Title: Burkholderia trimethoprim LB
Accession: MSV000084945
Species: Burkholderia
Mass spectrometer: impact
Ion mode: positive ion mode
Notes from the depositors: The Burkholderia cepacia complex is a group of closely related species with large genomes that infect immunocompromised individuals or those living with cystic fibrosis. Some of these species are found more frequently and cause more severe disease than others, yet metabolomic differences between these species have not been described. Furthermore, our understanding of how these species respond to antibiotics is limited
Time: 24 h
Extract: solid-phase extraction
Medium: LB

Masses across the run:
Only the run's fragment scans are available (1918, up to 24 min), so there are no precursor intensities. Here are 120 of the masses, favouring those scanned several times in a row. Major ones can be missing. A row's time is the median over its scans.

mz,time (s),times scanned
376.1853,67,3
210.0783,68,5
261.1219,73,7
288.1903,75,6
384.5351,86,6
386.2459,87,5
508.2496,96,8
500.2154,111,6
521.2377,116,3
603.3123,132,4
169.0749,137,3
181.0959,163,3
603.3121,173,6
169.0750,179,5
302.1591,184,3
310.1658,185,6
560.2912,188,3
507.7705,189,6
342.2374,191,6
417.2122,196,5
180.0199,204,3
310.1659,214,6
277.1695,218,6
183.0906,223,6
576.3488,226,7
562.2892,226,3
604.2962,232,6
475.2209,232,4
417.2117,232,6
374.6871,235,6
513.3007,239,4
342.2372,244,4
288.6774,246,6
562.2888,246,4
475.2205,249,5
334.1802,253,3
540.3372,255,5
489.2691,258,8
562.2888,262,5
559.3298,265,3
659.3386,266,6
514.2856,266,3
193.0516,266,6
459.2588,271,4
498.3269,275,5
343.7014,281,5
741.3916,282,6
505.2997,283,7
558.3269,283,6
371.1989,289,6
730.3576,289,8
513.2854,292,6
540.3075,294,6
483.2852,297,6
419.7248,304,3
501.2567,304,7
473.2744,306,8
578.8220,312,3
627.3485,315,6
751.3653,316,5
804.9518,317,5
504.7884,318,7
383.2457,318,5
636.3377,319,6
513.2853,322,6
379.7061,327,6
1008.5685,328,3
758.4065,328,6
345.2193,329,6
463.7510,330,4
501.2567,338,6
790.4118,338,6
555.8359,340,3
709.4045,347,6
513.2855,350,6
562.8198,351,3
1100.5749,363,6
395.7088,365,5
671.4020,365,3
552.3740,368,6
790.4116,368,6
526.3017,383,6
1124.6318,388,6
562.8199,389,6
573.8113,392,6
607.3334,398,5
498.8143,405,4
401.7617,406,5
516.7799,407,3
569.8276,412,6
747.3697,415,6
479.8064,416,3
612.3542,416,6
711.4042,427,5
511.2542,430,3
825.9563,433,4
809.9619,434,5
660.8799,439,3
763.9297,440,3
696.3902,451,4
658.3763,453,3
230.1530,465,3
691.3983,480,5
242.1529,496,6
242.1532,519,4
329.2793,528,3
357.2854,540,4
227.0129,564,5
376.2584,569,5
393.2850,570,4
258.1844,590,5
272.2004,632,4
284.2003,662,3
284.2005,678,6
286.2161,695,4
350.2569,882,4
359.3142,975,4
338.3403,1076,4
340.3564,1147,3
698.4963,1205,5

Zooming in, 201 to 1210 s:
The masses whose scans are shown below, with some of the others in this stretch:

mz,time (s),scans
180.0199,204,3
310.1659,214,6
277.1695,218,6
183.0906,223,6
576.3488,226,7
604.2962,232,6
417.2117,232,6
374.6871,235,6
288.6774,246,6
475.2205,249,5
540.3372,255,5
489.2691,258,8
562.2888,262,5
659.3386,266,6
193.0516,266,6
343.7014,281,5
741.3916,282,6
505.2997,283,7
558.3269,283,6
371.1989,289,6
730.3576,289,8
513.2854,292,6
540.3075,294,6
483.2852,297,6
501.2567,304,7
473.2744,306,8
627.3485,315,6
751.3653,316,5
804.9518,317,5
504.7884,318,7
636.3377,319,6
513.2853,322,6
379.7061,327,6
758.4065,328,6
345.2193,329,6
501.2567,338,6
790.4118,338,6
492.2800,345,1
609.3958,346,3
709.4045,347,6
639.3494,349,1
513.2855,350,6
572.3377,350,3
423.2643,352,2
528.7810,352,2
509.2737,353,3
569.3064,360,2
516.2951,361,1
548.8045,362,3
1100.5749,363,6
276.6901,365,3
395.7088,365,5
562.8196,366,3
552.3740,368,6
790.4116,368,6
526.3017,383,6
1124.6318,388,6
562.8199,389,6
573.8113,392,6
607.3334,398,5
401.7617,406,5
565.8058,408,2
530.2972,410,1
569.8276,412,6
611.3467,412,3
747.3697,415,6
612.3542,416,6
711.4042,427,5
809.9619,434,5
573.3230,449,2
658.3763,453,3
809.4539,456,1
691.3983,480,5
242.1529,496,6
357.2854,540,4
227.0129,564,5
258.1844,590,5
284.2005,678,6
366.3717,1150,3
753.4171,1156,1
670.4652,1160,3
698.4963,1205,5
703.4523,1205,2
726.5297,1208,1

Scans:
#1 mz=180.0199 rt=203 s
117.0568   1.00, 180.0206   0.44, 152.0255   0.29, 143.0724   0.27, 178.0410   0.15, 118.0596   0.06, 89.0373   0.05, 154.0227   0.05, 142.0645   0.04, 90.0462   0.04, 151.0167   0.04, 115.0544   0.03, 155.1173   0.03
Ion C9H7ClNO+, likely [M+H]+ of C9H6ClNO; structure open. Confidence 0.99. Class: Indoles and derivatives.
Fragment ions:
  89.0373 C7H5+ loss of C2H2ClNO
  152.0255 C8H7ClN+ loss of CO
  180.0206 C9H7ClNO+ precursor

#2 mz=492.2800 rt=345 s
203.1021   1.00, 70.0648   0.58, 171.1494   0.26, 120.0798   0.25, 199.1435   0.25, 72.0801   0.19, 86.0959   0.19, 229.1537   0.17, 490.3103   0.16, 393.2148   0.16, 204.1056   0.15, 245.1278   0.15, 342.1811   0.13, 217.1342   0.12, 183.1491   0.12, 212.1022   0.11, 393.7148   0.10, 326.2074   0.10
Fragments with one fitting formula: 171.1494 C9H19N2O+, 86.0959 C5H12N+, 72.0801 C4H10N+, 70.0648 C4H8N+.

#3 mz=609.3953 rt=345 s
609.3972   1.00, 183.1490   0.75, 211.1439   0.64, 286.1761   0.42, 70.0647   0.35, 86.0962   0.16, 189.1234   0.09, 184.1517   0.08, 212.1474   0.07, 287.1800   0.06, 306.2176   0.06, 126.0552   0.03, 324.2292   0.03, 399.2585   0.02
[M+H]+ of C30H52N6O7; a weak lead is CCC(C)C(N)C(=O)NC(CC(C)C)C(=O)N1CCCC1C(=O)NC(C(=O)N1CCCC1C(=O)NC(C)C(=O)O)C(C)C or something close to it. Confidence 0.50. Class: Polypeptides.
Fragment ions:
  70.0647 C4H8N+
  86.0962 C5H12N+
  126.0552 C6H8NO2+
  189.1234 C8H17N2O3+
  211.1439 C11H19N2O2+
  286.1761 C13H24N3O4+
  306.2176 C17H28N3O2+
  609.3972 C30H53N6O7+ precursor

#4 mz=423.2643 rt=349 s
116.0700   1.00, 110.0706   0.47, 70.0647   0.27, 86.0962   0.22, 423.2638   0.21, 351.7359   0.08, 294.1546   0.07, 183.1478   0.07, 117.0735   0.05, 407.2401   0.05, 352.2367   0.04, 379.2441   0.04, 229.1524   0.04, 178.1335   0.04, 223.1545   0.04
Fragments with one fitting formula: 116.0700 C5H10NO2+, 86.0962 C5H12N+, 70.0647 C4H8N+.

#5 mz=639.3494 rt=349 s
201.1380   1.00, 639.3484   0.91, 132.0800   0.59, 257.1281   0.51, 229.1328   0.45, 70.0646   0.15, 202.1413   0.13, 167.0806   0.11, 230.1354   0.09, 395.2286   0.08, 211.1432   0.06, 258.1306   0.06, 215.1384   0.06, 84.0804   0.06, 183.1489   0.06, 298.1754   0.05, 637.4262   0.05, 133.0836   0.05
Ion C33H47N6O7+, likely [M+H]+ of C33H46N6O7; structure open. Confidence 0.72.
Fragment ions:
  70.0646 C4H8N+
  84.0804 C5H10N+
  132.0800 C9H10N+
  167.0806 C8H11N2O2+
  201.1380 C13H17N2+
  211.1432 C11H19N2O2+
  215.1384 C10H19N2O3+
  229.1328 C14H17N2O+
  257.1281 C15H17N2O2+
  298.1754 C14H24N3O4+
  639.3484 C33H47N6O7+ precursor

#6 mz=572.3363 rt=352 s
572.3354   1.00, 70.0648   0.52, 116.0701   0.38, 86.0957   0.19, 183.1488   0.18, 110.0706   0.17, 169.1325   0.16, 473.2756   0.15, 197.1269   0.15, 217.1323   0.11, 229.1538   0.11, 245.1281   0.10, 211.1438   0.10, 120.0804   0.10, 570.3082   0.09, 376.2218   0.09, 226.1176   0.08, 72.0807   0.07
Fragments with one fitting formula: 116.0701 C5H10NO2+, 86.0957 C5H12N+, 72.0807 C4H10N+, 70.0648 C4H8N+.

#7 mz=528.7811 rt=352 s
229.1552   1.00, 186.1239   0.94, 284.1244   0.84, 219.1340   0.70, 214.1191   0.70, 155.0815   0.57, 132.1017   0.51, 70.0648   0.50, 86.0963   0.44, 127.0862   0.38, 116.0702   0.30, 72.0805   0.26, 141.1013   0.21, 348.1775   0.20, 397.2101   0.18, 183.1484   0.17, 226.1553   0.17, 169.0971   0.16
Fragments with one fitting formula: 116.0702 C5H10NO2+, 86.0963 C5H12N+, 72.0805 C4H10N+, 70.0648 C4H8N+.

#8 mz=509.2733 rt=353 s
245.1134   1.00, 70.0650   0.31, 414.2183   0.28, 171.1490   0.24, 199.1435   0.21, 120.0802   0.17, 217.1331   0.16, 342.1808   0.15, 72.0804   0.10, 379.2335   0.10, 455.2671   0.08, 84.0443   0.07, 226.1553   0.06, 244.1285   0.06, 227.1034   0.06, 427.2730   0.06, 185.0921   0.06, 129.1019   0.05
Fragments with one fitting formula: 84.0443 C4H6NO+, 72.0804 C4H10N+, 70.0650 C4H8N+.

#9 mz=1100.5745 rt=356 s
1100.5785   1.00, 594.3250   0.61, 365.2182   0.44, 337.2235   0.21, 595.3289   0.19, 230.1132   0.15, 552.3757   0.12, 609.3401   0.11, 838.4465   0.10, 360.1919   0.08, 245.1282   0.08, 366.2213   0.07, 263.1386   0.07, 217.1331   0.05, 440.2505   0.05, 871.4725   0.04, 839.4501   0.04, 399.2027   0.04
Ion formula C55H78N11O13+; adduct and structure open. Confidence 0.98. Class: Carboxylic acids and derivatives.
Fragment ions:
  217.1331 C13H17N2O+
  245.1282 C14H17N2O2+
  263.1386 C14H19N2O3+
  1100.5785 C55H78N11O13+ precursor

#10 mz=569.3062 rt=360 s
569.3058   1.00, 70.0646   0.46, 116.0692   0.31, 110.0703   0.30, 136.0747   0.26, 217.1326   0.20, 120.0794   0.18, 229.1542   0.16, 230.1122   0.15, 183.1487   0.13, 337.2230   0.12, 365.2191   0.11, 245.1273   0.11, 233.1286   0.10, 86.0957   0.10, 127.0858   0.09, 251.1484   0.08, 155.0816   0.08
Fragments with one fitting formula: 116.0692 C5H10NO2+, 86.0957 C5H12N+, 70.0646 C4H8N+.

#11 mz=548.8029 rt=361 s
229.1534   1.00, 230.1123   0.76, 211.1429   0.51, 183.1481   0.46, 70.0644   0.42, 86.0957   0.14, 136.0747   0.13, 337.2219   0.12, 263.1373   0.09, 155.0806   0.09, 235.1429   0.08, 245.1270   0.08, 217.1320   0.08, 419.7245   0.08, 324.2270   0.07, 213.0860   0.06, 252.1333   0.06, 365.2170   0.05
Fragments with one fitting formula: 86.0957 C5H12N+, 70.0644 C4H8N+.

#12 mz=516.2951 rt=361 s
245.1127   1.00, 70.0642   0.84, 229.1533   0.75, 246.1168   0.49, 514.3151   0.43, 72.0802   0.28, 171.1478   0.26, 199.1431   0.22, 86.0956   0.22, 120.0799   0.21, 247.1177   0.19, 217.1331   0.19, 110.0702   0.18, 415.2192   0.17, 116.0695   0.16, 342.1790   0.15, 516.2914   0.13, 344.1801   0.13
Fragments with one fitting formula: 116.0695 C5H10NO2+, 86.0956 C5H12N+, 72.0802 C4H10N+, 70.0642 C4H8N+.

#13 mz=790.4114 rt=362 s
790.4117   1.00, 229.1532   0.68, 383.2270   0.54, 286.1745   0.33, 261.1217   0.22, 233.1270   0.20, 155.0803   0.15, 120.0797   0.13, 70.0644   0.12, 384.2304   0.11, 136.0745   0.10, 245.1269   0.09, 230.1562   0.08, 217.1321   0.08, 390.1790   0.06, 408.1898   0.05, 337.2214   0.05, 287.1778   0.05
Likely CCC(C)C(NC(=O)C1CCCN1C(=O)CNC(=O)C1CCCN1C(=O)C(Cc1ccccc1)NC(=O)C1CCCN1C(=O)C(N)Cc1ccc(O)cc1)C(=O)O or a close isomer (C41H55N7O9, [M+H]+). Confidence 0.73.
Fragment ions:
  70.0644 C4H8N+
  136.0745 C8H10NO+
  155.0803 C7H11N2O2+
  217.1321 C13H17N2O+
  233.1270 C13H17N2O2+
  245.1269 C14H17N2O2+
  261.1217 C14H17N2O3+
  390.1790 C23H24N3O3+
  790.4117 C41H56N7O9+ precursor

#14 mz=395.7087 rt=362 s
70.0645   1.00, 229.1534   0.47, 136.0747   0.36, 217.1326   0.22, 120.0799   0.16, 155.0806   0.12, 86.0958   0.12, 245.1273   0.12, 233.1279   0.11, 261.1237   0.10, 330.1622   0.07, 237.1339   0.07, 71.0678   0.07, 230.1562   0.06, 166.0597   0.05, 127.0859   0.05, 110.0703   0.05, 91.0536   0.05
Fragments with one fitting formula: 86.0958 C5H12N+, 70.0645 C4H8N+.

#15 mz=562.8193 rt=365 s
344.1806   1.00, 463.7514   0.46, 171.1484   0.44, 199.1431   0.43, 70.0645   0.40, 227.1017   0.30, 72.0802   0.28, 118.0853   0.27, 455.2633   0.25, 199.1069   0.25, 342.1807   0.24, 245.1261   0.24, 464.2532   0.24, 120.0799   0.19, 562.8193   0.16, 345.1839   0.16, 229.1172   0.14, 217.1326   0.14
Fragments with one fitting formula: 118.0853 C5H12NO2+, 72.0802 C4H10N+, 70.0645 C4H8N+.

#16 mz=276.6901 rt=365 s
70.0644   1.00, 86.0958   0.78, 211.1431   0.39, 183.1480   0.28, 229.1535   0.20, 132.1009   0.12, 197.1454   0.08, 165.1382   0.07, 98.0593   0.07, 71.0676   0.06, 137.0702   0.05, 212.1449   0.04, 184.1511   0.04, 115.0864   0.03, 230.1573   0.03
Fragments with one fitting formula: 70.0644 C4H8N+.

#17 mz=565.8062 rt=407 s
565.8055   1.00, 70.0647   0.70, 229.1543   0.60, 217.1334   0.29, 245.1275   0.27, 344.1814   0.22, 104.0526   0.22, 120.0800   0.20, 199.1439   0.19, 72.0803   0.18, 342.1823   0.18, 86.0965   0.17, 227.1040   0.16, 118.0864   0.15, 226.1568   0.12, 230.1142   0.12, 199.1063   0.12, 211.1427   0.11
Fragments with one fitting formula: 118.0864 C5H12NO2+, 86.0965 C5H12N+, 72.0803 C4H10N+, 70.0647 C4H8N+.

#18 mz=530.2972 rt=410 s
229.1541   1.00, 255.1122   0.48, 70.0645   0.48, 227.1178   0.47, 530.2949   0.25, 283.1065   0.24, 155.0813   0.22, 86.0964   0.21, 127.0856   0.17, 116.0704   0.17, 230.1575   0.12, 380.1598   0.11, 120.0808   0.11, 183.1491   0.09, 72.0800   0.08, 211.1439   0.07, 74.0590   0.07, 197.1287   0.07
Ion formula probably C27H40N5O6+. A better scan would help confirm this. Confidence 0.51.
Chance of each structure for C27H39N5O6 [M+H]+:
  0.22 CCC(C)C(NC(=O)C1CCCN1C(=O)C(Cc1ccccc1)NC(=O)C1CCCN1C(=O)CN)C(=O)O
  0.09 CC(C)CC(NC(=O)C1CCCN1C(=O)C(Cc1ccccc1)NC(=O)C1CCCN1C(=O)CN)C(=O)O
  0.69 not listed
Fragment ions:
  70.0645 C4H8N+
  72.0800 C4H10N+
  74.0590 C3H8NO+
  86.0964 C5H12N+
  116.0704 C5H10NO2+
  127.0856 C6H11N2O+
  155.0813 C7H11N2O2+
  197.1287 C10H17N2O2+
  211.1439 C11H19N2O2+
  227.1178 C14H15N2O+
  255.1122 C15H15N2O2+
  283.1065 C16H15N2O3+
  530.2949 C27H40N5O6+ precursor

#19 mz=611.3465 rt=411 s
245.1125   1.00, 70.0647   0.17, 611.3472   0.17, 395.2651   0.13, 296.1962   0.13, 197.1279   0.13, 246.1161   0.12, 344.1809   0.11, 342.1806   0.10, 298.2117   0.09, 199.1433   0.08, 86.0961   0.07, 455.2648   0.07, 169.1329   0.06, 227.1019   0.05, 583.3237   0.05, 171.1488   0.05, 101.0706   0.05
Fragments with one fitting formula: 86.0961 C5H12N+, 70.0647 C4H8N+.

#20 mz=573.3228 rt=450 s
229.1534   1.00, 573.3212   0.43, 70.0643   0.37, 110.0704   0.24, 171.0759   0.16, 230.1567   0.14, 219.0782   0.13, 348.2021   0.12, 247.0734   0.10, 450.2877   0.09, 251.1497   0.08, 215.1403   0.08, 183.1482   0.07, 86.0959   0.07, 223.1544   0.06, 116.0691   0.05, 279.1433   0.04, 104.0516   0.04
Fragments with one fitting formula: 116.0691 C5H10NO2+, 86.0959 C5H12N+, 70.0643 C4H8N+.

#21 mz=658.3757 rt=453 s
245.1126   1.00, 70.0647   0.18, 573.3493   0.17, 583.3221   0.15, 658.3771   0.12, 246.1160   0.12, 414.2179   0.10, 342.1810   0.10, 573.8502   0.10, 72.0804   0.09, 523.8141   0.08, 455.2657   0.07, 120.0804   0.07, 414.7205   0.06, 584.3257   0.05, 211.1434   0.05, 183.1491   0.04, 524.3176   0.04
Fragments with one fitting formula: 72.0804 C4H10N+, 70.0647 C4H8N+.

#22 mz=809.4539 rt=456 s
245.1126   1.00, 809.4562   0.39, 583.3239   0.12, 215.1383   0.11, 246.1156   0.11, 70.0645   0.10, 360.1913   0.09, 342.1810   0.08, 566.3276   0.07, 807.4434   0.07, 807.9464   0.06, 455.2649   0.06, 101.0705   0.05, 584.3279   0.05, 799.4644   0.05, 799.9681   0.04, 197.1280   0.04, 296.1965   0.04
Fragments with one fitting formula: 101.0705 C4H9N2O+, 70.0645 C4H8N+.

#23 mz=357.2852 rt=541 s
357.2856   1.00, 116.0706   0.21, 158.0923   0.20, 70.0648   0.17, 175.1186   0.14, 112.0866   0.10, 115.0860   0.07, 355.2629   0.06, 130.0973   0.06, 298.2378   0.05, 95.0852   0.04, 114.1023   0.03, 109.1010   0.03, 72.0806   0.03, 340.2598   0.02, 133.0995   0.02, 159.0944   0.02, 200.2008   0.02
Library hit: Arg-C12:0; C18H36N4O3; [M+H]+; CCCCCCCCCCCC(=O)NC(CCCN=C(N)N)C(=O)O. Chain isomers are possible. (Carboxylic acids and derivatives).
Fragment ions:
  70.0648 C4H8N+
  72.0806 C4H10N+
  95.0852 C7H11+
  109.1010 C8H13+
  112.0866 C5H10N3+
  114.1023 C5H12N3+
  115.0860 C5H11N2O+
  116.0706 C5H10NO2+
  130.0973 C5H12N3O+
  133.0995 C10H13+
  158.0923 C6H12N3O2+
  175.1186 C6H15N4O2+
  200.2008 C12H26NO+
  298.2378 C17H32NO3+ loss of CH5N3
  340.2598 C18H34N3O3+ loss of NH3
  357.2856 C18H37N4O3+ precursor

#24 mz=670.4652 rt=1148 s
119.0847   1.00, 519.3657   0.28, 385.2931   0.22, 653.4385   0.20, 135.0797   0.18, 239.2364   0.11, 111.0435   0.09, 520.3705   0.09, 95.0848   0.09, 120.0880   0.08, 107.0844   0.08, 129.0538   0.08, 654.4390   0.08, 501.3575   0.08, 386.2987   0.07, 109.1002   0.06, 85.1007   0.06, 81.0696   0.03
Ion formula probably C40H64NO7+. Confidence 0.70.
Chance of each structure for C40H60O7 [M+NH4]+:
  0.11 CCCCCCCCCCCCCCCC(=O)OCC(O)C1OC(c2ccc(C)c(C)c2)OC2COC(c3ccc(C)c(C)c3)OC21 (in silico)
  0.03 CCCCCCCCCCCCCCCC(=O)OC(CO)C1OC(c2ccc(C)c(C)c2)OC2COC(c3ccc(C)c(C)c3)OC21 (in silico)
  0.86 not listed
Fragment ions:
  85.1007 C6H13+
  95.0848 C7H11+
  107.0844 C8H11+
  109.1002 C8H13+
  111.0435 C6H7O2+
  119.0847 C9H11+
  129.0538 C6H9O3+
  135.0797 C9H11O+
  239.2364 C16H31O+
  385.2931 C22H41O5+
  501.3575 C31H49O5+
  519.3657 C31H51O6+
  653.4385 C40H61O7+ loss of NH3

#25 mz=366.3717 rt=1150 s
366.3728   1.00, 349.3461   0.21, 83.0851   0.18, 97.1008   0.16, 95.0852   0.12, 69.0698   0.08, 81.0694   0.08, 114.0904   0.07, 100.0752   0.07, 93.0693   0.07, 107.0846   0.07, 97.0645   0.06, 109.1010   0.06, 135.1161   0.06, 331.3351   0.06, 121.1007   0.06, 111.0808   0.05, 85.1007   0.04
Ion C24H48NO+, likely [M+H]+ of C24H47NO; structure open. Confidence 0.94. Class: Fatty Acyls.
Fragment ions:
  69.0698 C5H9+
  81.0694 C6H9+
  83.0851 C6H11+
  85.1007 C6H13+
  93.0693 C7H9+
  95.0852 C7H11+
  97.0645 C6H9O+
  97.1008 C7H13+
  100.0752 C5H10NO+
  107.0846 C8H11+
  109.1010 C8H13+
  111.0808 C7H11O+
  114.0904 C6H12NO+
  121.1007 C9H13+
  135.1161 C10H15+
  331.3351 C24H43+ loss of H2O + NH3
  349.3461 C24H45O+ loss of NH3
  366.3728 C24H48NO+ precursor

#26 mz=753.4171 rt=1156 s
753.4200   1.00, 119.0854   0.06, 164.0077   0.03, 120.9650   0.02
Likely siloxane background ion. A better scan would help confirm this. Confidence 0.93.

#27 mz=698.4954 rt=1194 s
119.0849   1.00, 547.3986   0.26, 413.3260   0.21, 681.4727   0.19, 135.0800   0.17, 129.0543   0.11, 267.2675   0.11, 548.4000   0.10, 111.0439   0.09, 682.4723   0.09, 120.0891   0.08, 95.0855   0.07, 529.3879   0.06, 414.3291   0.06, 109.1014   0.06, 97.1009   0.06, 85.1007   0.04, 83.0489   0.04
Ion formula probably C42H68NO7+. Confidence 0.64.
Chance of each structure for C42H64O7 [M+NH4]+:
  0.33 CCCCCCCCCCCCCCCCCC(=O)OCC(O)C1OC(c2ccc(C)c(C)c2)OC2COC(c3ccc(C)c(C)c3)OC21
  0.67 not listed
Fragment ions:
  83.0489 C5H7O+
  85.1007 C6H13+
  95.0855 C7H11+
  97.1009 C7H13+
  109.1014 C8H13+
  111.0439 C6H7O2+
  119.0849 C9H11+
  129.0543 C6H9O3+
  135.0800 C9H11O+
  267.2675 C18H35O+
  413.3260 C24H45O5+
  529.3879 C33H53O5+
  547.3986 C33H55O6+
  681.4727 C42H65O7+ loss of NH3

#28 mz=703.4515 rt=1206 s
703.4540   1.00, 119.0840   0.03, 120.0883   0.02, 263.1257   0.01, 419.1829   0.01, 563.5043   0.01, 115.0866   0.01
Ion formula probably C42H64NaO7+. A better scan would help confirm this. Confidence 0.76.
Fragment ions:
  119.0840 C9H11+
  419.1829 C24H28NaO5+
  703.4540 C42H64NaO7+ precursor

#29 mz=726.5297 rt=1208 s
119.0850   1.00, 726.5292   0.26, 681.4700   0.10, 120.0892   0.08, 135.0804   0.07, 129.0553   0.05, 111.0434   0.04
Neutral losses: C2H7N to 681.4700. Fragments with one fitting formula: 119.0850 C9H11+.

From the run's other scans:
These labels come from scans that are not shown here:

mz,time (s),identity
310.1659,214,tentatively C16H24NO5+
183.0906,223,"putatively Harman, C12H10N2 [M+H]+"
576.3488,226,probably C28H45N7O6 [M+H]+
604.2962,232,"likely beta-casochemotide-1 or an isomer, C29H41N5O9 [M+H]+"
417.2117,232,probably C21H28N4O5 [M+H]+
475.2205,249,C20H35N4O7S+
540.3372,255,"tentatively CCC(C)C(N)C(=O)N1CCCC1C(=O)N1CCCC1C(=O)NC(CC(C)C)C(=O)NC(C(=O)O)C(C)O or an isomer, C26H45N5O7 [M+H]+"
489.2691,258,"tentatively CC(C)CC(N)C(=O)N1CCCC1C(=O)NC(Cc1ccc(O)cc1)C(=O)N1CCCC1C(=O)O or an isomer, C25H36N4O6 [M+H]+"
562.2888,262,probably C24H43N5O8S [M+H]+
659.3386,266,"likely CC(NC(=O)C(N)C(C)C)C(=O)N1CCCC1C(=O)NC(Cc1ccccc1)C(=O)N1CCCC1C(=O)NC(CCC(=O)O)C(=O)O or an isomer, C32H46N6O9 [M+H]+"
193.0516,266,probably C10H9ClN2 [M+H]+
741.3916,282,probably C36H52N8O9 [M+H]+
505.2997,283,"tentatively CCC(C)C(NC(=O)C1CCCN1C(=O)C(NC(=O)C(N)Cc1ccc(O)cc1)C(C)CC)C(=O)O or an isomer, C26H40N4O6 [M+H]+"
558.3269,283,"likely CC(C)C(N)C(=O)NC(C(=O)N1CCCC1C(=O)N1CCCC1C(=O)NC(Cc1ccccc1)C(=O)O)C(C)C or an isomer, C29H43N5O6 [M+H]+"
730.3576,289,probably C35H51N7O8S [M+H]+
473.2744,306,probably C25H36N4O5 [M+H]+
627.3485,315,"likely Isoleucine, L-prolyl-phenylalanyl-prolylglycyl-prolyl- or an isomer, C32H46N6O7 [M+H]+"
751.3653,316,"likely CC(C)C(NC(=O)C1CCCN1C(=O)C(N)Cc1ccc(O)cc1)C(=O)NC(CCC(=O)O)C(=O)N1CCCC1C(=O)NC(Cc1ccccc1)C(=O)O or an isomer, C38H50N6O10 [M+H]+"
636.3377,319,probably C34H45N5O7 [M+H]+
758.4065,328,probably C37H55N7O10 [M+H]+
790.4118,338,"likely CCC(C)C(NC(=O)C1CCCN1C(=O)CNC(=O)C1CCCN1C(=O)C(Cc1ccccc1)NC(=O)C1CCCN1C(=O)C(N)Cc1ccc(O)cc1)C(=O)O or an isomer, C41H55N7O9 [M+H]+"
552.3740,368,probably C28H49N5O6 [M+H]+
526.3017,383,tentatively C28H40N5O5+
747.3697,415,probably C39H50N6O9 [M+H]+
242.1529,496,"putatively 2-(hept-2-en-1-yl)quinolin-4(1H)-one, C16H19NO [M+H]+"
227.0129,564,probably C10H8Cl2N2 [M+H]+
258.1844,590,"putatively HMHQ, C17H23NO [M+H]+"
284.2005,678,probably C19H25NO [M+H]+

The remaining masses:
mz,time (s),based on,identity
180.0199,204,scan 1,probably C9H6ClNO [M+H]+
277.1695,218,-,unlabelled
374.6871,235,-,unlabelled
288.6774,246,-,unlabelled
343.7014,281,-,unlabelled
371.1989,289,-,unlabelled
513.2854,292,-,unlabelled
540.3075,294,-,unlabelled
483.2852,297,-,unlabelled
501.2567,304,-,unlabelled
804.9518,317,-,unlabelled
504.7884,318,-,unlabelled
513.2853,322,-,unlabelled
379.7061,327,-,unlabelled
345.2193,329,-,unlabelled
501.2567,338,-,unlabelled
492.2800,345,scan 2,unlabelled
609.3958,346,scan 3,"tentatively CCC(C)C(N)C(=O)NC(CC(C)C)C(=O)N1CCCC1C(=O)NC(C(=O)N1CCCC1C(=O)NC(C)C(=O)O)C(C)C or an isomer, C30H52N6O7 [M+H]+"
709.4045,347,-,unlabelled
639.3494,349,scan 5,probably C33H46N6O7 [M+H]+
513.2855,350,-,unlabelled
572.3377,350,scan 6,unlabelled
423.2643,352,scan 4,unlabelled
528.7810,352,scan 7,unlabelled
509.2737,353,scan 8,unlabelled
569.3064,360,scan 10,unlabelled
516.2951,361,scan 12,unlabelled
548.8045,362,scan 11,unlabelled
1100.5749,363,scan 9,C55H78N11O13+
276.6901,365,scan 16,unlabelled
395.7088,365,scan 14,unlabelled
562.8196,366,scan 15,unlabelled
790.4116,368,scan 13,"likely CCC(C)C(NC(=O)C1CCCN1C(=O)CNC(=O)C1CCCN1C(=O)C(Cc1ccccc1)NC(=O)C1CCCN1C(=O)C(N)Cc1ccc(O)cc1)C(=O)O or an isomer, C41H55N7O9 [M+H]+"
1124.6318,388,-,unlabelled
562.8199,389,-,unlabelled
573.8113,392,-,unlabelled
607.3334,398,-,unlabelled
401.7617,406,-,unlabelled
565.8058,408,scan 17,unlabelled
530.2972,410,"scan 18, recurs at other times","tentatively C27H40N5O6+ (perhaps background, or a peak's tail)"
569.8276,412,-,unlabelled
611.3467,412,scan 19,unlabelled
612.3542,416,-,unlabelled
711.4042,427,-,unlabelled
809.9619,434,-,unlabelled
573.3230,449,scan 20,unlabelled
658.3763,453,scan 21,unlabelled
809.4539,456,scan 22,unlabelled
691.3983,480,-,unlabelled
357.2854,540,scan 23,"putatively Arg-C12:0 or an isomer, C18H36N4O3 [M+H]+"
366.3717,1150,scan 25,probably C24H47NO [M+H]+
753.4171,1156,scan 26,probably a siloxane background ion
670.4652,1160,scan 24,tentatively C40H64NO7+
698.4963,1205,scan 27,tentatively C42H68NO7+
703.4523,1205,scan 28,tentatively C42H64NaO7+
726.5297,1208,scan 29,unlabelled